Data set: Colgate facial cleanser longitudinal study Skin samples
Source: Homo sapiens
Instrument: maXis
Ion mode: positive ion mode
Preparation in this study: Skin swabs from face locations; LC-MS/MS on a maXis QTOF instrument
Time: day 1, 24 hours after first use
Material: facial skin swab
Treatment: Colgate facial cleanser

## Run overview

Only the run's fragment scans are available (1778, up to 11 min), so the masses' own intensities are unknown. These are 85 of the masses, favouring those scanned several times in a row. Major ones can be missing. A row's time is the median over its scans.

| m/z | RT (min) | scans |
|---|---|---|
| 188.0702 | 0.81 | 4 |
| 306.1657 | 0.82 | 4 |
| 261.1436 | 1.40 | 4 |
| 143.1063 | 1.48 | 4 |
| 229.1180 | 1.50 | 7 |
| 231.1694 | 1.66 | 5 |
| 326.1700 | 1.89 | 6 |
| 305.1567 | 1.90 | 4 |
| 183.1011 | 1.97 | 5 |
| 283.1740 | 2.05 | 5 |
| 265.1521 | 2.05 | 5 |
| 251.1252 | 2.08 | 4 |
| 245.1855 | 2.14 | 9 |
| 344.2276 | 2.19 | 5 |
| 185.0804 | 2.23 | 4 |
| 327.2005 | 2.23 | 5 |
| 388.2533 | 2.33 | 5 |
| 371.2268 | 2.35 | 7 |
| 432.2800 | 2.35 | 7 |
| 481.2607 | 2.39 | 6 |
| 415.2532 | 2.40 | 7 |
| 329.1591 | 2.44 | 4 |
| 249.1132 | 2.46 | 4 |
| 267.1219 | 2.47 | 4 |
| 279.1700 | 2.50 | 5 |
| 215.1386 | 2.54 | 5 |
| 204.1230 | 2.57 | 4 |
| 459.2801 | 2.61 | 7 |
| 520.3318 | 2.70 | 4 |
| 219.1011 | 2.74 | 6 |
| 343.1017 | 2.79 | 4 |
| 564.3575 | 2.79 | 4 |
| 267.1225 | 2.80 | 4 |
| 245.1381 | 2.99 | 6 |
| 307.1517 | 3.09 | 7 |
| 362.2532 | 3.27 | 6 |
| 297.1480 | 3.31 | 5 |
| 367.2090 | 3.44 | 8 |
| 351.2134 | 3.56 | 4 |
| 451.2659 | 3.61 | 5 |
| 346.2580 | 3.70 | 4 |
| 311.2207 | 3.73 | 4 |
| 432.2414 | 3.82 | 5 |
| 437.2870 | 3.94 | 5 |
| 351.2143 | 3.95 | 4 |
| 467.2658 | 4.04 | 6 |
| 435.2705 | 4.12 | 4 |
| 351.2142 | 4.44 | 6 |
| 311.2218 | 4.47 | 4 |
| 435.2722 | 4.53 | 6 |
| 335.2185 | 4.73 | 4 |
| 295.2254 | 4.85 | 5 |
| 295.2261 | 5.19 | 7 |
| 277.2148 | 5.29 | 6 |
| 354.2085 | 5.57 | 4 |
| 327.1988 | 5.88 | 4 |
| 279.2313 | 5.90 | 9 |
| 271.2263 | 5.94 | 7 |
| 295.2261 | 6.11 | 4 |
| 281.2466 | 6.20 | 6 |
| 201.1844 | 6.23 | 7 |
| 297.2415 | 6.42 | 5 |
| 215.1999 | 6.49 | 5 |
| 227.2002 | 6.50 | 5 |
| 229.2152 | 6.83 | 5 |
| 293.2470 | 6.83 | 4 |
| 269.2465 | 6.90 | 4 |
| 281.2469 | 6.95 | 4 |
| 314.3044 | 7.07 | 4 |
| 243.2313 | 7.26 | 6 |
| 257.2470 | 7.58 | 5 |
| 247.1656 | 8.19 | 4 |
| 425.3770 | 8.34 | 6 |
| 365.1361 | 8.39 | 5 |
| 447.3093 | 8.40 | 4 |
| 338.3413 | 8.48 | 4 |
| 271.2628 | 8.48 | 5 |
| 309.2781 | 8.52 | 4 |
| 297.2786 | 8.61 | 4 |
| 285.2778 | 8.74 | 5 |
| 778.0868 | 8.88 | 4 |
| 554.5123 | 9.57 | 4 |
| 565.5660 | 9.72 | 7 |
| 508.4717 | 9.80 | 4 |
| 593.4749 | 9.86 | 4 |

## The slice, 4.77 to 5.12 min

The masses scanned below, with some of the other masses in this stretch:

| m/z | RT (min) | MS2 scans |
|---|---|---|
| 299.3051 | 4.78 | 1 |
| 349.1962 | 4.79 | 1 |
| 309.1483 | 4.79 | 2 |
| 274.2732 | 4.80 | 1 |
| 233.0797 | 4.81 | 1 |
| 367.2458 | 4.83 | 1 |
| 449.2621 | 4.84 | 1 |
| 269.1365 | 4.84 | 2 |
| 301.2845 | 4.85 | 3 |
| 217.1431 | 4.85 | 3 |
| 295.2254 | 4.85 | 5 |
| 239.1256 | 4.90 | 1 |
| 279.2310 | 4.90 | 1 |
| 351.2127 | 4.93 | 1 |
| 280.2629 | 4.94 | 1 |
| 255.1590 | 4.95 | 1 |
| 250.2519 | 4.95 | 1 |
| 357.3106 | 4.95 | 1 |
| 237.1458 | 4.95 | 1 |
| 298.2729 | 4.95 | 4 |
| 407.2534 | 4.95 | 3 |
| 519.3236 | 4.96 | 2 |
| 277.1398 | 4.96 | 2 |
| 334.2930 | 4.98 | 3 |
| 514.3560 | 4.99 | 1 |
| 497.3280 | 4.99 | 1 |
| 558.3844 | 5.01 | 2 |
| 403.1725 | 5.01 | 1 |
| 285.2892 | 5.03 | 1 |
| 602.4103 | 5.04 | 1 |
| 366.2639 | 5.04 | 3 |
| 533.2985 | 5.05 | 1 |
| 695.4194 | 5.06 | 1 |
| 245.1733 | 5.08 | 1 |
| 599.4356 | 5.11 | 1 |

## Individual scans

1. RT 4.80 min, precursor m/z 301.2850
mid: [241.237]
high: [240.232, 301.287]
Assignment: C17H37N2O2+; most likely C17H36N2O2 as [M+H]+. No structure assigned. A better scan would help confirm this. (p = 0.84).
Candidates, with the chance of each: 29% lauramidopropyl dimethylamine oxide, CCCCCCCCCCCC(=O)NCCC[N+](C)(C)[O-] as [M+H]+; 4% N-[3-(2-hydroxyethylamino)propyl]dodecanamide, CCCCCCCCCCCC(=O)NCCCNCCO as [M+H]+; 4% N-[3-(2-aminoethoxy)propyl]dodecanamide, CCCCCCCCCCCC(=O)NCCCOCCN as [M+H]+; 4% N-[2-(2-hydroxyethylamino)ethyl]tridecanamide, CCCCCCCCCCCCC(=O)NCCNCCO as [M+H]+; 3% 3-(dodecanoylamino)propyl-hydroxy-dimethylazanium, CCCCCCCCCCCC(=O)NCCC[N+](C)(C)O as [M]+; 56% something else
Annotated peaks: 240.232 = C15H30NO+ (loss of C2H7NO); 301.287 = C17H37N2O2+ precursor

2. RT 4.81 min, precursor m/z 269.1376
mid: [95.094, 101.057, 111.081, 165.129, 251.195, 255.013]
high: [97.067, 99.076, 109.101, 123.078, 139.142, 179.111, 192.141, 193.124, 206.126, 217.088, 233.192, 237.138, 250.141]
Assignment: Small ions: 111.081 C7H11O+, 109.101 C8H13+.

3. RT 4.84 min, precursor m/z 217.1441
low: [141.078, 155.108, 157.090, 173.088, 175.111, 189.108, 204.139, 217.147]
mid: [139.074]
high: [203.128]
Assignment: C11H21O4+; most likely C11H20O4 as [M+H]+. No structure assigned. A better scan would help confirm this. (p = 0.93).
Candidates for C11H20O4 [M+H]+, with the chance of each: 37% Dimethyl azelate, COC(=O)CCCCCCCC(=O)OC; 5% Undecanedioic acid, O=C(O)CCCCCCCCCC(=O)O; 4% 10-Methoxy-10-oxodecanoic acid, COC(=O)CCCCCCCCC(=O)O; 54% something else
Annotated peaks: 139.074 = C8H11O2+; 203.128 = C10H19O4+ (loss of CH2)

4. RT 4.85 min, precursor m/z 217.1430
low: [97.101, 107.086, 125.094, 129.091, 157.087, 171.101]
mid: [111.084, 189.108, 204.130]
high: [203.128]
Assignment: C11H21O4+; most likely C11H20O4 as [M+H]+. No structure assigned. (p = 0.97).
Candidates for C11H20O4 [M+H]+, with the chance of each: 41% Dimethyl azelate, COC(=O)CCCCCCCC(=O)OC; 6% Undecanedioic acid, O=C(O)CCCCCCCCCC(=O)O; 4% 10-Methoxy-10-oxodecanoic acid, COC(=O)CCCCCCCCC(=O)O; 49% something else
Annotated peaks: 97.101 = C7H13+ (loss of C4H8O4); 107.086 = C8H11+; 129.091 = C7H13O2+ (loss of C4H8O2); 157.087 = C8H13O3+ (loss of C3H8O); 171.101 = C9H15O3+ (loss of C2H6O); 203.128 = C10H19O4+ (loss of CH2)

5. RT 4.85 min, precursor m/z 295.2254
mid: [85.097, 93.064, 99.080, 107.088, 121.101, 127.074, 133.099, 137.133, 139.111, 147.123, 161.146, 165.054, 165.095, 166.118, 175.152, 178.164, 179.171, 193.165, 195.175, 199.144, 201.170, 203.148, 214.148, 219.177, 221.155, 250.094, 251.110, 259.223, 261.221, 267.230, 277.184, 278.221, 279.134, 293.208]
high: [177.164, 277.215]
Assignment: Neutral losses: H2O to 277.215, CO to 267.230. Small ions: 147.123 C5H15N4O+, 137.133 C10H17+, 121.101 C9H13+.

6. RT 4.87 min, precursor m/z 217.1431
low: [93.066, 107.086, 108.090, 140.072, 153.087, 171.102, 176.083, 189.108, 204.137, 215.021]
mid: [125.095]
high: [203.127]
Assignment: [M+H]+ of C11H20O4; a weak lead is 10-Methoxy-10-oxodecanoic acid, COC(=O)CCCCCCCCC(=O)O or something close to it. (p = 0.63).
Annotated peaks: 107.086 = C8H11+; 125.095 = C8H13O+ (loss of C3H8O3); 171.102 = C9H15O3+ (loss of C2H6O); 203.127 = C10H19O4+ (loss of CH2)

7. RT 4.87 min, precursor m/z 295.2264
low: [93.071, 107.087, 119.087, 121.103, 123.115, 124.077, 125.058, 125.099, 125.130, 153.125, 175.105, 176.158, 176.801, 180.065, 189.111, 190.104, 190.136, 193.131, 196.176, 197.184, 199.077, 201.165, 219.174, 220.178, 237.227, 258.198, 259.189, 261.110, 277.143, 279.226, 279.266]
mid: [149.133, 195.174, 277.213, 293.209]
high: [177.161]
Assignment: The ion is C18H31O3+.

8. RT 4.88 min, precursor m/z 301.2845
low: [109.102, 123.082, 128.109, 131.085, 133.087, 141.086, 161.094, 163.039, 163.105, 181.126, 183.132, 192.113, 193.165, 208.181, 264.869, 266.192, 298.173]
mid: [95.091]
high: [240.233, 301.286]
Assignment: Ion formula probably C17H37N2O2+. (p = 0.53).
Candidates for C17H36N2O2 [M+H]+, with the chance of each: 42% lauramidopropyl dimethylamine oxide, CCCCCCCCCCCC(=O)NCCC[N+](C)(C)[O-]; 58% something else
Annotated peaks: 109.102 = C8H13+; 131.085 = C10H11+; 240.233 = C15H30NO+ (loss of C2H7NO); 301.286 = C17H37N2O2+ precursor

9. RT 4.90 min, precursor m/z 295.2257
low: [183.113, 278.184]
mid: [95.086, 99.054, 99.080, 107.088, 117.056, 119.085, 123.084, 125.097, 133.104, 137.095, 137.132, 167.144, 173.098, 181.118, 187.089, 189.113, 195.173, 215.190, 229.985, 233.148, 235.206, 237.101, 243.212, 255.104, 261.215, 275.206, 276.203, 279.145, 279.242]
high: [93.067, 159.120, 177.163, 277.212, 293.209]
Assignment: C18H31O3+; most likely C18H30O3 as [M+H]+. No structure assigned.

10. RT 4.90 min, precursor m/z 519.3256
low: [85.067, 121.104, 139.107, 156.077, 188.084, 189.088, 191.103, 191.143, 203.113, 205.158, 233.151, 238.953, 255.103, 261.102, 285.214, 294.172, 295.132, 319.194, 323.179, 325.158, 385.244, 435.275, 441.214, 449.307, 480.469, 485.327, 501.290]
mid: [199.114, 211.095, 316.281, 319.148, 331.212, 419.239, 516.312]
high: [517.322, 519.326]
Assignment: Ion formula probably C28H48NaO7+. A better scan would help confirm this.

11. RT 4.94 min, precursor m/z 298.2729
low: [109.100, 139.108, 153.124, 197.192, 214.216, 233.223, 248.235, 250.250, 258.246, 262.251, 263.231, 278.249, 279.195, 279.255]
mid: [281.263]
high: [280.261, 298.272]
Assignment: C18H36NO2+; most likely C18H35NO2 as [M+H]+. No structure assigned. (p = 0.87).
Candidates for C18H35NO2 [M+H]+, with the chance of each: 7% Cassine, CC(=O)CCCCCCCCCCC1CCC(O)C(C)N1; 93% something else
Annotated peaks: 109.100 = C8H13+ (loss of C10H23NO2); 214.216 = C13H28NO+ (loss of C5H8O); 248.235 = C17H30N+; 262.251 = C18H32N+ (loss of 2 H2O); 280.261 = C18H34NO+ (loss of H2O); 298.272 = C18H36NO2+ precursor

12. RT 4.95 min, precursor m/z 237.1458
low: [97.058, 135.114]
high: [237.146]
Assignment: Ion formula probably C12H22NaO3+. Another ion of the same compound would help confirm this. (p = 0.68)

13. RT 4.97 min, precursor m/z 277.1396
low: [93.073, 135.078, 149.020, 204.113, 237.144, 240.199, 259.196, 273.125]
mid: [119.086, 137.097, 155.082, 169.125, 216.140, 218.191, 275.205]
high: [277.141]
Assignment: Ion formula probably C14H22NaO4+. A better scan would help confirm this. (p = 0.72).
Candidates for C14H22O4 [M+Na]+, with the chance of each: 17% diethyl 2-[(E)-but-2-en-2-yl]-2-prop-2-enylpropanedioate, C=CCC(C(=O)OCC)(C(=O)OCC)C(C)=CC; 83% something else
Annotated peaks: 119.086 = C9H11+ (loss of C5H11NaO4); 135.078 = C7H12NaO+ (loss of C7H10O3); 137.097 = C9H13O+ (loss of C5H9NaO3); 149.020 = C6H6NaO3+ (loss of C8H16O); 277.141 = C14H22NaO4+ precursor

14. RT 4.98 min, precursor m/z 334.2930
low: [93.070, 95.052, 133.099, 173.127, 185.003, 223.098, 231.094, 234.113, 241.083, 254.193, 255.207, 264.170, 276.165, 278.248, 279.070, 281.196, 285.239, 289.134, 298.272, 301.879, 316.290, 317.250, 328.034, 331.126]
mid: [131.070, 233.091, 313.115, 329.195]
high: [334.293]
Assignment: Ion formula probably C18H40NO4+. A better scan would help confirm this.

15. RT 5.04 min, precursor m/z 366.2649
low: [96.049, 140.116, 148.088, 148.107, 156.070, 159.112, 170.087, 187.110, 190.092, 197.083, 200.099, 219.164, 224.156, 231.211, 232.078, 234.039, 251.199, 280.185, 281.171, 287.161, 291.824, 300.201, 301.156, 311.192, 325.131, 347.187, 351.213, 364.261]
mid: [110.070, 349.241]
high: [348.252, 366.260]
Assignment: The ion is C21H36NO4+. A better scan would help confirm this.

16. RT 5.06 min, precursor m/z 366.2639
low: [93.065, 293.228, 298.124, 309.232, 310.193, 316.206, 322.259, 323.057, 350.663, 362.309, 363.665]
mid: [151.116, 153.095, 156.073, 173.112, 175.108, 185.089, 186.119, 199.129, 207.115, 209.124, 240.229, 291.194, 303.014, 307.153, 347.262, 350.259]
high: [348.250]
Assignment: Ion formula probably C21H36NO4+. Much of the strong signal is not assigned to this ion.

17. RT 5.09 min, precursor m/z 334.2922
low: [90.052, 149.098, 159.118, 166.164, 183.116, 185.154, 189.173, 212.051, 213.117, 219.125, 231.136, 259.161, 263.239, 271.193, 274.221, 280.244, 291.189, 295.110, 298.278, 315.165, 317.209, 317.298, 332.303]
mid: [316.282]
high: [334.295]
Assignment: Ion formula probably C18H40NO4+. A better scan would help confirm this.

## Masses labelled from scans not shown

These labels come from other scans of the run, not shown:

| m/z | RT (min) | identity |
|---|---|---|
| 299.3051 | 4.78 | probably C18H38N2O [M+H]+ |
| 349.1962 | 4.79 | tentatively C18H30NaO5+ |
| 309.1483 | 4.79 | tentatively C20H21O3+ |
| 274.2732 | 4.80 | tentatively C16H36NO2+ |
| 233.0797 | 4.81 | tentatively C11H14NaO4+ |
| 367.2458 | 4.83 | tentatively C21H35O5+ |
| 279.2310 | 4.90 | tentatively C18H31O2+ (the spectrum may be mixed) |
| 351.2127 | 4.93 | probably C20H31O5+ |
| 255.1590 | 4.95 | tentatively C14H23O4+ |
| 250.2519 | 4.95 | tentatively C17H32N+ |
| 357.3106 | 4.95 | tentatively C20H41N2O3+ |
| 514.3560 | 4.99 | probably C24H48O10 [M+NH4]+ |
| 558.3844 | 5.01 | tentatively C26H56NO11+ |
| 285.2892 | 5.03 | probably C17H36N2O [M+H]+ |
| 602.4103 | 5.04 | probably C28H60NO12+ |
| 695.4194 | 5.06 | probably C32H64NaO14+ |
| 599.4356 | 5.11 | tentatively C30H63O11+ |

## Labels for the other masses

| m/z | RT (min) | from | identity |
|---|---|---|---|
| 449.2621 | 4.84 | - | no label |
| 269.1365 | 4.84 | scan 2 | no label |
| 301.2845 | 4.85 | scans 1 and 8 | probably C17H36N2O2 [M+H]+ |
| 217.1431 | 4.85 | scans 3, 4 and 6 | tentatively 10-Methoxy-10-oxodecanoic acid or an isomer, C11H20O4 [M+H]+, usually a lab contaminant |
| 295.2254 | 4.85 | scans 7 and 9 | probably C18H30O3 [M+H]+ |
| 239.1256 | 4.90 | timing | probably [M+Na]+ of the molecule that gives 217.1431 (tentatively 10-Methoxy-10-oxodecanoic acid or an isomer), usually a lab contaminant |
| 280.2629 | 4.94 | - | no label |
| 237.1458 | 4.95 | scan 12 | tentatively C12H22NaO3+ |
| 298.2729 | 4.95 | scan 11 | probably C18H35NO2 [M+H]+ |
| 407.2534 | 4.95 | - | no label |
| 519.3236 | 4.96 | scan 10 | tentatively C28H48NaO7+ |
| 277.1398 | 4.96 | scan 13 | tentatively C14H22NaO4+ |
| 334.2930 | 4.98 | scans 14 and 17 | tentatively C18H40NO4+ |
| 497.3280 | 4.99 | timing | probably [M+H]+ of the molecule that gives 514.3560 (C24H48O10) |
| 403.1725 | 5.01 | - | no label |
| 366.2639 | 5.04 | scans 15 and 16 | probably C21H36NO4+ |
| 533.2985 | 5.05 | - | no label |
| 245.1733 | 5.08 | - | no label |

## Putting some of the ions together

- At 4.85 min, 2 masses probably come from one molecule, tentatively 10-Methoxy-10-oxodecanoic acid or an isomer (C11H20O4), usually a lab contaminant: 217.1431 [M+H]+ and 239.1256 [M+Na]+.
- At 4.99 min, 2 masses probably come from one molecule, C24H48O10: 514.3560 [M+NH4]+ and 497.3280 [M+H]+.